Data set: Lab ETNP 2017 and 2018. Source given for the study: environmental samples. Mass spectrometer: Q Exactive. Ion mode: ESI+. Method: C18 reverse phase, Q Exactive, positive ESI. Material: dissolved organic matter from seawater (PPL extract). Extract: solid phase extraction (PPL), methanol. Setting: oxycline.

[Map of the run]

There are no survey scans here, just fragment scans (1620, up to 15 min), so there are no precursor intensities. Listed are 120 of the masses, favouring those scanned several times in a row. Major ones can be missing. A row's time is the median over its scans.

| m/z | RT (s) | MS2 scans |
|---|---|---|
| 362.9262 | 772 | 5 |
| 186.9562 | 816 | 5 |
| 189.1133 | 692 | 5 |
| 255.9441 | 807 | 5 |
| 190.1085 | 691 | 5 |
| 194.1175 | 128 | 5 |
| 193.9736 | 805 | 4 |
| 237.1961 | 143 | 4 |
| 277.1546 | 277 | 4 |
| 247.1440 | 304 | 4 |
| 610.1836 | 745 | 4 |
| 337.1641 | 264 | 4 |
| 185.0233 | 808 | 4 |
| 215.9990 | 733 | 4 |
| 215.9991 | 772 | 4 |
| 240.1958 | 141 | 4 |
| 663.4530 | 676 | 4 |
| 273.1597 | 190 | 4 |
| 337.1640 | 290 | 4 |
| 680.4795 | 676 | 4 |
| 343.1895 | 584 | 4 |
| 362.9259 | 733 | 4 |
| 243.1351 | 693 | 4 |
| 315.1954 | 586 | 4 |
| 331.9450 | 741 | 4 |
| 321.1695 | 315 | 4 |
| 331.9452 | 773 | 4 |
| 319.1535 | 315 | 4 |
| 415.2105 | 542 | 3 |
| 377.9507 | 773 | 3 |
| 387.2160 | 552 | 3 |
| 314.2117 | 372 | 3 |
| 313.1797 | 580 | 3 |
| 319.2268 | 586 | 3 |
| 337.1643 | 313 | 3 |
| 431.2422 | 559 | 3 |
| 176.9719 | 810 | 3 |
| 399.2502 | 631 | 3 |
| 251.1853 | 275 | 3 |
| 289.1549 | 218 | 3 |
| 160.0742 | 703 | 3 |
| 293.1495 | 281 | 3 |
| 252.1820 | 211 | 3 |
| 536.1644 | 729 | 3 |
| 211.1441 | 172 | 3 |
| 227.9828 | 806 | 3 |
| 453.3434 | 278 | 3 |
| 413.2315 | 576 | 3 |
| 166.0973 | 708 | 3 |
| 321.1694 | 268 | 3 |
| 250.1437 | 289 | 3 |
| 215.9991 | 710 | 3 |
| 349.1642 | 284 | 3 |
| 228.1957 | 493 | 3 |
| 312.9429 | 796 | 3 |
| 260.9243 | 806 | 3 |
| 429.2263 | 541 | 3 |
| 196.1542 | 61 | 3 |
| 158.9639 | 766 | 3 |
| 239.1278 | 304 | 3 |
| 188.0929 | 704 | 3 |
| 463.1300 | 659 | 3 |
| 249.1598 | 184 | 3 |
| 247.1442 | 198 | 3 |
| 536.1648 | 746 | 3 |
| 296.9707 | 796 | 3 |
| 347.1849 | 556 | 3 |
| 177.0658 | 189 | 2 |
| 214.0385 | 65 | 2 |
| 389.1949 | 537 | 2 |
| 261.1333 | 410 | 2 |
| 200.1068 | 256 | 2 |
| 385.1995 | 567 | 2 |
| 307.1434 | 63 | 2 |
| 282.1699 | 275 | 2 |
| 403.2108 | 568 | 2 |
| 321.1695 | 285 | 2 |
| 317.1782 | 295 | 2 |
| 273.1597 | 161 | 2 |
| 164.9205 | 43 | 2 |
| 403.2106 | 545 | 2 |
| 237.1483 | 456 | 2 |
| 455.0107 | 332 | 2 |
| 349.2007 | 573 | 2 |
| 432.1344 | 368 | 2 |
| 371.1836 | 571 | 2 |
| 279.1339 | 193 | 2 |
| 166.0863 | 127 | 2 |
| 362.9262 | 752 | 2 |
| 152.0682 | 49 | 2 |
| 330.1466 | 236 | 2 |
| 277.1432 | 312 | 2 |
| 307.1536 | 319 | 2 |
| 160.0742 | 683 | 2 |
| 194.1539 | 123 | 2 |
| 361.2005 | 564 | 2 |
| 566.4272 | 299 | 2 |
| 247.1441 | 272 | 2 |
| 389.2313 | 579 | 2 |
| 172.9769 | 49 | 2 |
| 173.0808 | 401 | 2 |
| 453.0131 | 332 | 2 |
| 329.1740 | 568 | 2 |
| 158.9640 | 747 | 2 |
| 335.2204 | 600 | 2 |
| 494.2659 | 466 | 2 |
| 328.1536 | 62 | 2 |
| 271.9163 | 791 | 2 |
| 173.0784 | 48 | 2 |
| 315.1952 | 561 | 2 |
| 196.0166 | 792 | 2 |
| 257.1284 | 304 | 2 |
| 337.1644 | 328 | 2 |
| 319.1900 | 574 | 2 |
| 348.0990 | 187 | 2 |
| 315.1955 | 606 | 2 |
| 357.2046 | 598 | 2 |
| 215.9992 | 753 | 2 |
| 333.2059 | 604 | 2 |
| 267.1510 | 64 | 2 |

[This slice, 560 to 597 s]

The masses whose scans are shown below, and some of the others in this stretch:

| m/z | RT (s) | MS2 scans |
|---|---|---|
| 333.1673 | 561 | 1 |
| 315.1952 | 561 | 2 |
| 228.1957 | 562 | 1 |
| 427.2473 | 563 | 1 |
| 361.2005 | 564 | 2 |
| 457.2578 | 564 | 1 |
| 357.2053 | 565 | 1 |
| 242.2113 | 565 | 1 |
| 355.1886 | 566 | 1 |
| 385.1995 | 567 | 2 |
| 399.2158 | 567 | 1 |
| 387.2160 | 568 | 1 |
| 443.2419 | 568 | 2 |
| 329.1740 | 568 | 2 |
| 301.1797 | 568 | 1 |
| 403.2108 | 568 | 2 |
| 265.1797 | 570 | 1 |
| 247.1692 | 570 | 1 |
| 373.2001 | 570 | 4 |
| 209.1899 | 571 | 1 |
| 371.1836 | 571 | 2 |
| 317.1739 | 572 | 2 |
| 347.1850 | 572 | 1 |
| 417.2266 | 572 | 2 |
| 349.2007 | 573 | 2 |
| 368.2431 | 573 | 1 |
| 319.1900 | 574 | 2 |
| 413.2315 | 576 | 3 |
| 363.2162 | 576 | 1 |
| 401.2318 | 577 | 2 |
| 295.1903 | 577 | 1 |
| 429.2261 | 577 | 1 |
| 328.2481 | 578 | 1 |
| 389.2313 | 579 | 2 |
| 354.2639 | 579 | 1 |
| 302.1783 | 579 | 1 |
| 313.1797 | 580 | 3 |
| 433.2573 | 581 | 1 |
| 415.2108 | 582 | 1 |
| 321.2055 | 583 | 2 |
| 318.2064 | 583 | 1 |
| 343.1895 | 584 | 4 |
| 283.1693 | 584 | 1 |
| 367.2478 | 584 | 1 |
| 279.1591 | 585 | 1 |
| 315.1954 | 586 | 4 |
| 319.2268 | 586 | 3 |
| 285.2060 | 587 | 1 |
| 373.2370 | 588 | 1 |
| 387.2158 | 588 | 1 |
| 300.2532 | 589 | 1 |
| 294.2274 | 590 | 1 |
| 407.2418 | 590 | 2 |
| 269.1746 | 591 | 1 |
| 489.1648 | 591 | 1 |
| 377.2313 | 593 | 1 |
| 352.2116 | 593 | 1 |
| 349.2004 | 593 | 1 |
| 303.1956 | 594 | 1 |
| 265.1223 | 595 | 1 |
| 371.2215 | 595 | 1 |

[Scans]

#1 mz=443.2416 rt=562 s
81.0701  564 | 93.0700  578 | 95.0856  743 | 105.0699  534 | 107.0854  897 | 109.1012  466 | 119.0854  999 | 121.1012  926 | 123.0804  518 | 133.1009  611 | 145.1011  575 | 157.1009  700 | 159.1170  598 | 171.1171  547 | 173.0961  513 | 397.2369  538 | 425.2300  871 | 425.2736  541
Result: Mass differences fit CH2O2 to 397.2369. Ion formula probably C26H35O6+.
Chance of each structure for C26H34O6 [M+H]+: Cinobufagin, CC(=O)OC1C(c2ccc(=O)oc2)C2(C)CCC3C(CCC4CC(O)CCC43C)C23OC13: 0.21 | none of these: 0.79

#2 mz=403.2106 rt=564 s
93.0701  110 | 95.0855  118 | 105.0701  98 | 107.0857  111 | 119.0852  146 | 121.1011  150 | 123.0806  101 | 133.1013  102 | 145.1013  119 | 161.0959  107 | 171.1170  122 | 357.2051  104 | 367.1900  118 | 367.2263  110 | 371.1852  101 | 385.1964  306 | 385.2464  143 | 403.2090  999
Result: Mass differences fit CH4O to 371.1852, 2 H2O to 367.1900, CH2O2 to 357.2051. By mass alone: 171.1170 C13H15+, 145.1013 C11H13+, 121.1011 C9H13+, 119.0852 C9H11+, 95.0855 C7H11+.

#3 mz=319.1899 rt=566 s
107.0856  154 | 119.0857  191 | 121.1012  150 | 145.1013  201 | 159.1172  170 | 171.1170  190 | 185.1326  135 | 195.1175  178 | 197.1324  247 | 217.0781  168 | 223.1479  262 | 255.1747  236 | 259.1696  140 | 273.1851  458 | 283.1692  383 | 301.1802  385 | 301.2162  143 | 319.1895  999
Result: Composition C19H27O4+; not identified further.

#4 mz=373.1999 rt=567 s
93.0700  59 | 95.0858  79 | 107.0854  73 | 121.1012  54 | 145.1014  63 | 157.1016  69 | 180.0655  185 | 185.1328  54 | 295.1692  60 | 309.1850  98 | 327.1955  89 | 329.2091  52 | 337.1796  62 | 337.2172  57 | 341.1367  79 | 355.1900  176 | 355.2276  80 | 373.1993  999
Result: Mass differences fit H2O to 355.1900, 2 H2O to 337.1796, CH2O2 to 327.1955, CH2O2 + H2O to 309.1850. Ion formula probably C22H29O5+.

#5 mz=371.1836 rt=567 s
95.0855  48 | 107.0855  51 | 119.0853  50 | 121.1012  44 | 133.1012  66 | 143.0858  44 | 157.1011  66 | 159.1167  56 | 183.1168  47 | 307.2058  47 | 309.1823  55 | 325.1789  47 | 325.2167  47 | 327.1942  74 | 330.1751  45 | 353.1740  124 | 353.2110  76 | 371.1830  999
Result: Mass differences fit H2O to 353.1740, CO2 to 327.1942, CH2O2 to 325.1789. C20H28NaO5+; most likely C20H28O5 as [M+Na]+. No structure assigned. This ion alone may not settle the call.

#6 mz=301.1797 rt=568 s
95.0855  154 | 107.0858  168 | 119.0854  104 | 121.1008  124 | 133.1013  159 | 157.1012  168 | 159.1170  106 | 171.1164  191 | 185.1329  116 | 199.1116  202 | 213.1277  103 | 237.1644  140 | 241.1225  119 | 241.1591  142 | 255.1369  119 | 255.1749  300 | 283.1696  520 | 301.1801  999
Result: Composition C19H25O3+; not identified further.

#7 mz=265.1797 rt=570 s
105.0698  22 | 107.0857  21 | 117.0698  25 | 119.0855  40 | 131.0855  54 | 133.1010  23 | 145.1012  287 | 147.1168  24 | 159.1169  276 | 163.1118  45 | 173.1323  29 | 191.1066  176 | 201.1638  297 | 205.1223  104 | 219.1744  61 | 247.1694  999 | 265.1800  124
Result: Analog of parthenolide (C=C1C(=O)OC2C1CCC(C)=CCCC1(C)OC21); mass difference +16.0313, +CH4. So [M+H]+ of C16H24O3. The scaffold is a hypothesis.

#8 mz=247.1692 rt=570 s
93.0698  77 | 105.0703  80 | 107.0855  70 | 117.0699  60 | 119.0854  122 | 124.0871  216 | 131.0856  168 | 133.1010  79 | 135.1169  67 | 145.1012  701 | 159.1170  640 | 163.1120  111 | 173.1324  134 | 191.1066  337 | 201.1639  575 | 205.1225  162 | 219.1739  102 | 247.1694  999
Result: Comes out with scan 7, and the two masses fit one molecule, C16H24O3, as [M+H]+ there and [M+H-H2O]+ here. That would make the ion C16H23O2+.

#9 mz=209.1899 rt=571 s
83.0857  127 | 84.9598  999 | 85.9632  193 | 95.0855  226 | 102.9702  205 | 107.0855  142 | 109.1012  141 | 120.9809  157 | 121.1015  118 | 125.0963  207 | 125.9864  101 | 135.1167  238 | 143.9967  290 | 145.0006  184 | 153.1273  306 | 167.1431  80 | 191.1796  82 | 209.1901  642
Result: Mass differences fit C4H8 to 153.1273. Peaks explained: 153.1273 C10H17O+, 135.1167 C10H15+, 95.0855 C7H11+. Composition C14H25O+; not identified further.

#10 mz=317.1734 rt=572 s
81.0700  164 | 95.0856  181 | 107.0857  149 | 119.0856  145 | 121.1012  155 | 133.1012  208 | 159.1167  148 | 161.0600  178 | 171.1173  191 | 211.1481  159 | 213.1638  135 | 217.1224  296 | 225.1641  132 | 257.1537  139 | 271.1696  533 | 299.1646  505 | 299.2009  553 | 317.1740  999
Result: C19H25O4+; most likely C19H24O4 as [M+H]+. No structure assigned.

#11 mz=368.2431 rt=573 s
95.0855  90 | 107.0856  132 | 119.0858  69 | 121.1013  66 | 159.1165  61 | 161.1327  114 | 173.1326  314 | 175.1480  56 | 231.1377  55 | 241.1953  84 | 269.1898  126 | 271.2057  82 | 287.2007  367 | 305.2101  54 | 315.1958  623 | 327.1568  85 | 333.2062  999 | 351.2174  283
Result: C20H34NO5+; most likely C20H30O5 as [M+NH4]+. No structure assigned.

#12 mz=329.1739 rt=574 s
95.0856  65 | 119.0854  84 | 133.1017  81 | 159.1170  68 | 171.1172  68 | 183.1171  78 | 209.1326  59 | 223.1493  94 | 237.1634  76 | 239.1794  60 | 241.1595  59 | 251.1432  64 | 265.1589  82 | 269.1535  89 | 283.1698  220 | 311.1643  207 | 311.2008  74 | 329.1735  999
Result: Composition C20H25O4+; not identified further.

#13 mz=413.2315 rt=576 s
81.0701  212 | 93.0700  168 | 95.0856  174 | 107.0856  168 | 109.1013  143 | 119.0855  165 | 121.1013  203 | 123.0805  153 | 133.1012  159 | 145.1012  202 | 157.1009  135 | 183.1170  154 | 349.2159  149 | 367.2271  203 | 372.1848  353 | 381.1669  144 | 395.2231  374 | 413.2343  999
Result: Fragment formulas: 395.2231 C25H31O4+, 121.1013 C9H13+, 81.0701 C6H9+. Composition C25H33O5+; not identified further.

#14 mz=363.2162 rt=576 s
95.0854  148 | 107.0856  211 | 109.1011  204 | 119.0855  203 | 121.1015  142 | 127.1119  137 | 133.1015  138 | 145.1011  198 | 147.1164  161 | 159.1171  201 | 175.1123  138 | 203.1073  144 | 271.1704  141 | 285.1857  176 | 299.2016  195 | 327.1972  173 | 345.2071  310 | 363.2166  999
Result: C21H31O5+; most likely C21H30O5 as [M+H]+. No structure assigned.

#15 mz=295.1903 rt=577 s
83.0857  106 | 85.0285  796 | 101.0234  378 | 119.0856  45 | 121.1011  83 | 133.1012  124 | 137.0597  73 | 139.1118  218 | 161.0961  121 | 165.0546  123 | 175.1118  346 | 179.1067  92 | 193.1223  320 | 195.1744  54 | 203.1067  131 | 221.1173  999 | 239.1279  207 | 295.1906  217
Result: Assigned product ions: 221.1173 C13H17O3+, 101.0234 C4H5O3+, 85.0285 C4H5O2+. C17H27O4+; most likely C17H26O4 as [M+H]+. No structure assigned.

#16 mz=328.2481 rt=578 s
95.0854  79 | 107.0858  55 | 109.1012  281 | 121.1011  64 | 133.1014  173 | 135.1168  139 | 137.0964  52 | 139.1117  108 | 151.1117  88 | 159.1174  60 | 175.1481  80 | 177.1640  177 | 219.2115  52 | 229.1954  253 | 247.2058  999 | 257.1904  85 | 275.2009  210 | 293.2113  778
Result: C18H34NO4+; most likely C18H30O4 as [M+NH4]+. No structure assigned.

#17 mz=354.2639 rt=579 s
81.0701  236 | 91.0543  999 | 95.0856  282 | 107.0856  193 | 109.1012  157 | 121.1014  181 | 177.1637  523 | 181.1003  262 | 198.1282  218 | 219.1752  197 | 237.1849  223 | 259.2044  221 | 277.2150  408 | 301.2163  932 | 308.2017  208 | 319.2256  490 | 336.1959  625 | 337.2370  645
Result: C20H36NO4+; most likely C20H32O4 as [M+NH4]+. No structure assigned.

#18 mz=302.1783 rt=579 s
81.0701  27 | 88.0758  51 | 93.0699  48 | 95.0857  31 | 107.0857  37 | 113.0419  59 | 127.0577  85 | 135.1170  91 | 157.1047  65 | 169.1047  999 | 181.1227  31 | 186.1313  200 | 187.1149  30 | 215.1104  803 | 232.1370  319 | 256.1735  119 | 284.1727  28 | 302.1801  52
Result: Fragments: 232.1370 C11H22NO2S+, 215.1104 C11H19O2S+, 186.1313 C10H20NS+, 169.1047 C10H17S+. C15H28NO3S+; most likely C15H27NO3S as [M+H]+. No structure assigned.

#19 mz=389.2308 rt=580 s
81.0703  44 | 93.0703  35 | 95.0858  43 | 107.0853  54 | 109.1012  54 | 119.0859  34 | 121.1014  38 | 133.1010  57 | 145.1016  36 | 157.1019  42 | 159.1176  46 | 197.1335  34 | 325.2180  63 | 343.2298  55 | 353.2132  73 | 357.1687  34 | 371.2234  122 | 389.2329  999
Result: Composition C23H33O5+; not identified further. A better scan would help confirm this.

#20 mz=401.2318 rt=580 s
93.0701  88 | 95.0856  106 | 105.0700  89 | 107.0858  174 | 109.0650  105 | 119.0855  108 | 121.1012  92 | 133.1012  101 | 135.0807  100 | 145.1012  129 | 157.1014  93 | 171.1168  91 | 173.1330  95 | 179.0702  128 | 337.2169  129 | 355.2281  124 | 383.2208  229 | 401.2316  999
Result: Composition C24H33O5+; not identified further.

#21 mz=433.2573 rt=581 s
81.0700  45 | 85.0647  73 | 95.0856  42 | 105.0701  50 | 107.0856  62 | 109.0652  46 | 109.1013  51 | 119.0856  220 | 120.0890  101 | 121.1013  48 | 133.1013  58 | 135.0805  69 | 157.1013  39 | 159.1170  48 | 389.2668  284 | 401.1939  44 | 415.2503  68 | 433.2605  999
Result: Mass differences fit CO2 to 389.2668. By mass alone: 135.0805 C9H11O+, 133.1013 C10H13+, 119.0856 C9H11+, 107.0856 C8H11+, 85.0647 C5H9O+.

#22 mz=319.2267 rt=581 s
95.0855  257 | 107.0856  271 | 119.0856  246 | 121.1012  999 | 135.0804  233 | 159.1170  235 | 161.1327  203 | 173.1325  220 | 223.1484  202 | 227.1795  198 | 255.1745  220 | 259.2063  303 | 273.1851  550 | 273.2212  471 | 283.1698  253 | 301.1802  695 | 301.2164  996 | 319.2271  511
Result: Assigned product ions: 301.2164 C20H29O2+, 273.2212 C19H29O+, 273.1851 C18H25O2+, 121.1012 C9H13+. Composition C20H31O3+; not identified further.

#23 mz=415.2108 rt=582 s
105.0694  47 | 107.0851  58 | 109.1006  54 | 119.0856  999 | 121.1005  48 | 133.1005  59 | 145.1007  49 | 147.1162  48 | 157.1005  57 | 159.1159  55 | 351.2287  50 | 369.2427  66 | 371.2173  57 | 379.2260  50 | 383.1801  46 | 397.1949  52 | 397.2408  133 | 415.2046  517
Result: By mass alone: 119.0856 C9H11+, 109.1006 C8H13+, 107.0851 C8H11+.

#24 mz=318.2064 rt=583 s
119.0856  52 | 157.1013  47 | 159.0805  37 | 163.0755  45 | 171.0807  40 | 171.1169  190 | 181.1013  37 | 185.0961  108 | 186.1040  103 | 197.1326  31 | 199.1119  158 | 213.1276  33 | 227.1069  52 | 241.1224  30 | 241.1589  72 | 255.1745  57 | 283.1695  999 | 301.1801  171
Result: Assigned product ions: 283.1695 C19H23O2+, 171.1169 C13H15+. Composition C19H28NO3+; not identified further.

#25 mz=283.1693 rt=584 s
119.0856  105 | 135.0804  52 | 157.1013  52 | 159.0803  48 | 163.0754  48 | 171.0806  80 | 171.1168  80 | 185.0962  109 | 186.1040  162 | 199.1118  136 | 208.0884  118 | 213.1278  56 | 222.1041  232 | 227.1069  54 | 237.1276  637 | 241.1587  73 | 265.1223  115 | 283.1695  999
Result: Composition C19H23O2+; not identified further.

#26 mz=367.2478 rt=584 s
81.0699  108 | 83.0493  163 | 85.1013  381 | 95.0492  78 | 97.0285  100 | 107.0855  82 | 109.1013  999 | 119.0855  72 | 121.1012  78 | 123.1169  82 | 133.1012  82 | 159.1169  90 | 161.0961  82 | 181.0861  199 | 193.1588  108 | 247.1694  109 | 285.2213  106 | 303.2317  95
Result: Composition C21H35O5+; not identified further.

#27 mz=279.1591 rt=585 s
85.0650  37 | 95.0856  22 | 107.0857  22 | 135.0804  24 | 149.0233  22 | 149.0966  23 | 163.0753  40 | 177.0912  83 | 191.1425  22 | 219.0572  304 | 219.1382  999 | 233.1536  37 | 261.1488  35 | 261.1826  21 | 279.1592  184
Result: Mass differences fit C2H4O2 to 219.1382. C16H23O4+; most likely C16H22O4 as [M+H]+. No structure assigned.

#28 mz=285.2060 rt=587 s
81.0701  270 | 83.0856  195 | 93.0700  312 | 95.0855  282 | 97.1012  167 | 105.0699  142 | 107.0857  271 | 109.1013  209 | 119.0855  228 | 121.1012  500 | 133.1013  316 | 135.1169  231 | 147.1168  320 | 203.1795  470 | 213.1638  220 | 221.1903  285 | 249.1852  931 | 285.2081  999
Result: Fragment formulas: 249.1852 C16H25O2+, 203.1795 C15H23+, 147.1168 C11H15+, 121.1012 C9H13+. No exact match. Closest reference: 8-hydroxy-8-(3-octyloxiran-2-yl)octanoic acid, CCCCCCCCC1OC1C(O)CCCCCCC(=O)O ([M+H]+ 315.2530), shifted by -30.0470 (-C2H6). Likely C16H28O4, observed as [M+H]+. The link is tentative.

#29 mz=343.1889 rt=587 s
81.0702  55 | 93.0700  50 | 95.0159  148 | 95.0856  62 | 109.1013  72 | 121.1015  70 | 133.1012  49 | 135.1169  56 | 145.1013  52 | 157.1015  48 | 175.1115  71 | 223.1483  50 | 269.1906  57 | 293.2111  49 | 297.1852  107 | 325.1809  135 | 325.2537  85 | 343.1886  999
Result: Ion formula probably C21H27O4+. A better scan would help confirm this.

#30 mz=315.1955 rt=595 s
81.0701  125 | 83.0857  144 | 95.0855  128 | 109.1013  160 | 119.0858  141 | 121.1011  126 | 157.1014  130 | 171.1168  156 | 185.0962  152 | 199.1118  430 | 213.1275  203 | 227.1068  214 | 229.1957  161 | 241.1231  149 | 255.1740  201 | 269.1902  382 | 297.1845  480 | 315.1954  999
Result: Composition C20H27O3+; not identified further.

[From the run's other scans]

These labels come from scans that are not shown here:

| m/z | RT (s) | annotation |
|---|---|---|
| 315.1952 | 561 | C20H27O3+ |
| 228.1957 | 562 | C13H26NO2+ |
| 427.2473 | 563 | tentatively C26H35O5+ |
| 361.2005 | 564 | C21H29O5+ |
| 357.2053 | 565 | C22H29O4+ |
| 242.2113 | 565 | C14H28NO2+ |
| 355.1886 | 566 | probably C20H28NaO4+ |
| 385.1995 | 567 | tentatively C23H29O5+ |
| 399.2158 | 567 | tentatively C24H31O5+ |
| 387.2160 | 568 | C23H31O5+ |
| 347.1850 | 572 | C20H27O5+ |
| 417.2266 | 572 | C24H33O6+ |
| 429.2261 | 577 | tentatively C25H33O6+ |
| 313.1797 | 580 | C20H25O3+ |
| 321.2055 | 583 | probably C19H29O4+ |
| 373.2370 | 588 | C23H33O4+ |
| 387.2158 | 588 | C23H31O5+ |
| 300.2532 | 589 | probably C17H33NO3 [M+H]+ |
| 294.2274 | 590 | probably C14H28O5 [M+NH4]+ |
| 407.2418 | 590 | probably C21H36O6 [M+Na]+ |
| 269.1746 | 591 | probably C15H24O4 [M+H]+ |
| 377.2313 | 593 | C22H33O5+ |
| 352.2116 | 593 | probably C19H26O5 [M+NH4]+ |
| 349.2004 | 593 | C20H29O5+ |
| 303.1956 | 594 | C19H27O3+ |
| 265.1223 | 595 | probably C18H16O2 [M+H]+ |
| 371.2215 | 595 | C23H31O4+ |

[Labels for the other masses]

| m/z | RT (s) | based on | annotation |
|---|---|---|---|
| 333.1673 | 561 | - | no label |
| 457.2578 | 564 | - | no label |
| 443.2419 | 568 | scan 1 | tentatively C26H35O6+ |
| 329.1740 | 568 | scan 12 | C20H25O4+ |
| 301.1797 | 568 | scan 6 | C19H25O3+ |
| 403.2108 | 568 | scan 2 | no label |
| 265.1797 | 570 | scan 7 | probably C16H24O3 [M+H]+ |
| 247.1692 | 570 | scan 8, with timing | probably [M+H-H2O]+ of the molecule that gives 265.1797 (C16H24O3) |
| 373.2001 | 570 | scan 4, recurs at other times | tentatively C22H29O5+ (perhaps background, or a peak's tail) |
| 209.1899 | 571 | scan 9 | probably C14H25O+ |
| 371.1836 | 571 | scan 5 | probably C20H28O5 [M+Na]+ |
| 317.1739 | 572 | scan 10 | probably C19H24O4 [M+H]+ |
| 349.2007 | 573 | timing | probably [M+H]+ of the molecule that gives 371.1836 (C20H28O5) |
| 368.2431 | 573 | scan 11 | probably C20H30O5 [M+NH4]+ |
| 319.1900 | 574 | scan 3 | C19H27O4+ |
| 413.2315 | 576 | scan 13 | C25H33O5+ |
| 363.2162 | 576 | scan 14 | probably C21H30O5 [M+H]+ |
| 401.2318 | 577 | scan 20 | C24H33O5+ |
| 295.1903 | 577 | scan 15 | probably C17H26O4 [M+H]+ |
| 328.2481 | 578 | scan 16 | probably C18H30O4 [M+NH4]+ |
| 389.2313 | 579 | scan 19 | probably C23H33O5+ |
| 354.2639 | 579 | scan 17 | probably C20H32O4 [M+NH4]+ |
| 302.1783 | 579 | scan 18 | probably C15H27NO3S [M+H]+ |
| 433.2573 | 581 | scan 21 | no label |
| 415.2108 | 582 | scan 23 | no label |
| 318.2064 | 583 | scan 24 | C19H28NO3+ |
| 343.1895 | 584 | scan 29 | tentatively C21H27O4+ |
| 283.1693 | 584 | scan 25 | C19H23O2+ |
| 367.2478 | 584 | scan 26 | C21H35O5+ |
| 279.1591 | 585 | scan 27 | probably C16H22O4 [M+H]+ |
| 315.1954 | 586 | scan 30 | C20H27O3+ |
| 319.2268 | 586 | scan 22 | C20H31O3+ |
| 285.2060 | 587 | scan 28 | probably C16H28O4 [M+H]+ |
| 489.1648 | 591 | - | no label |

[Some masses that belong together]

- At 570 s, 2 masses probably come from one molecule, C16H24O3: 265.1797 [M+H]+ and 247.1692 [M+H-H2O]+.
- At 571 s, 2 masses probably come from one molecule, C20H28O5: 371.1836 [M+Na]+ and 349.2007 [M+H]+.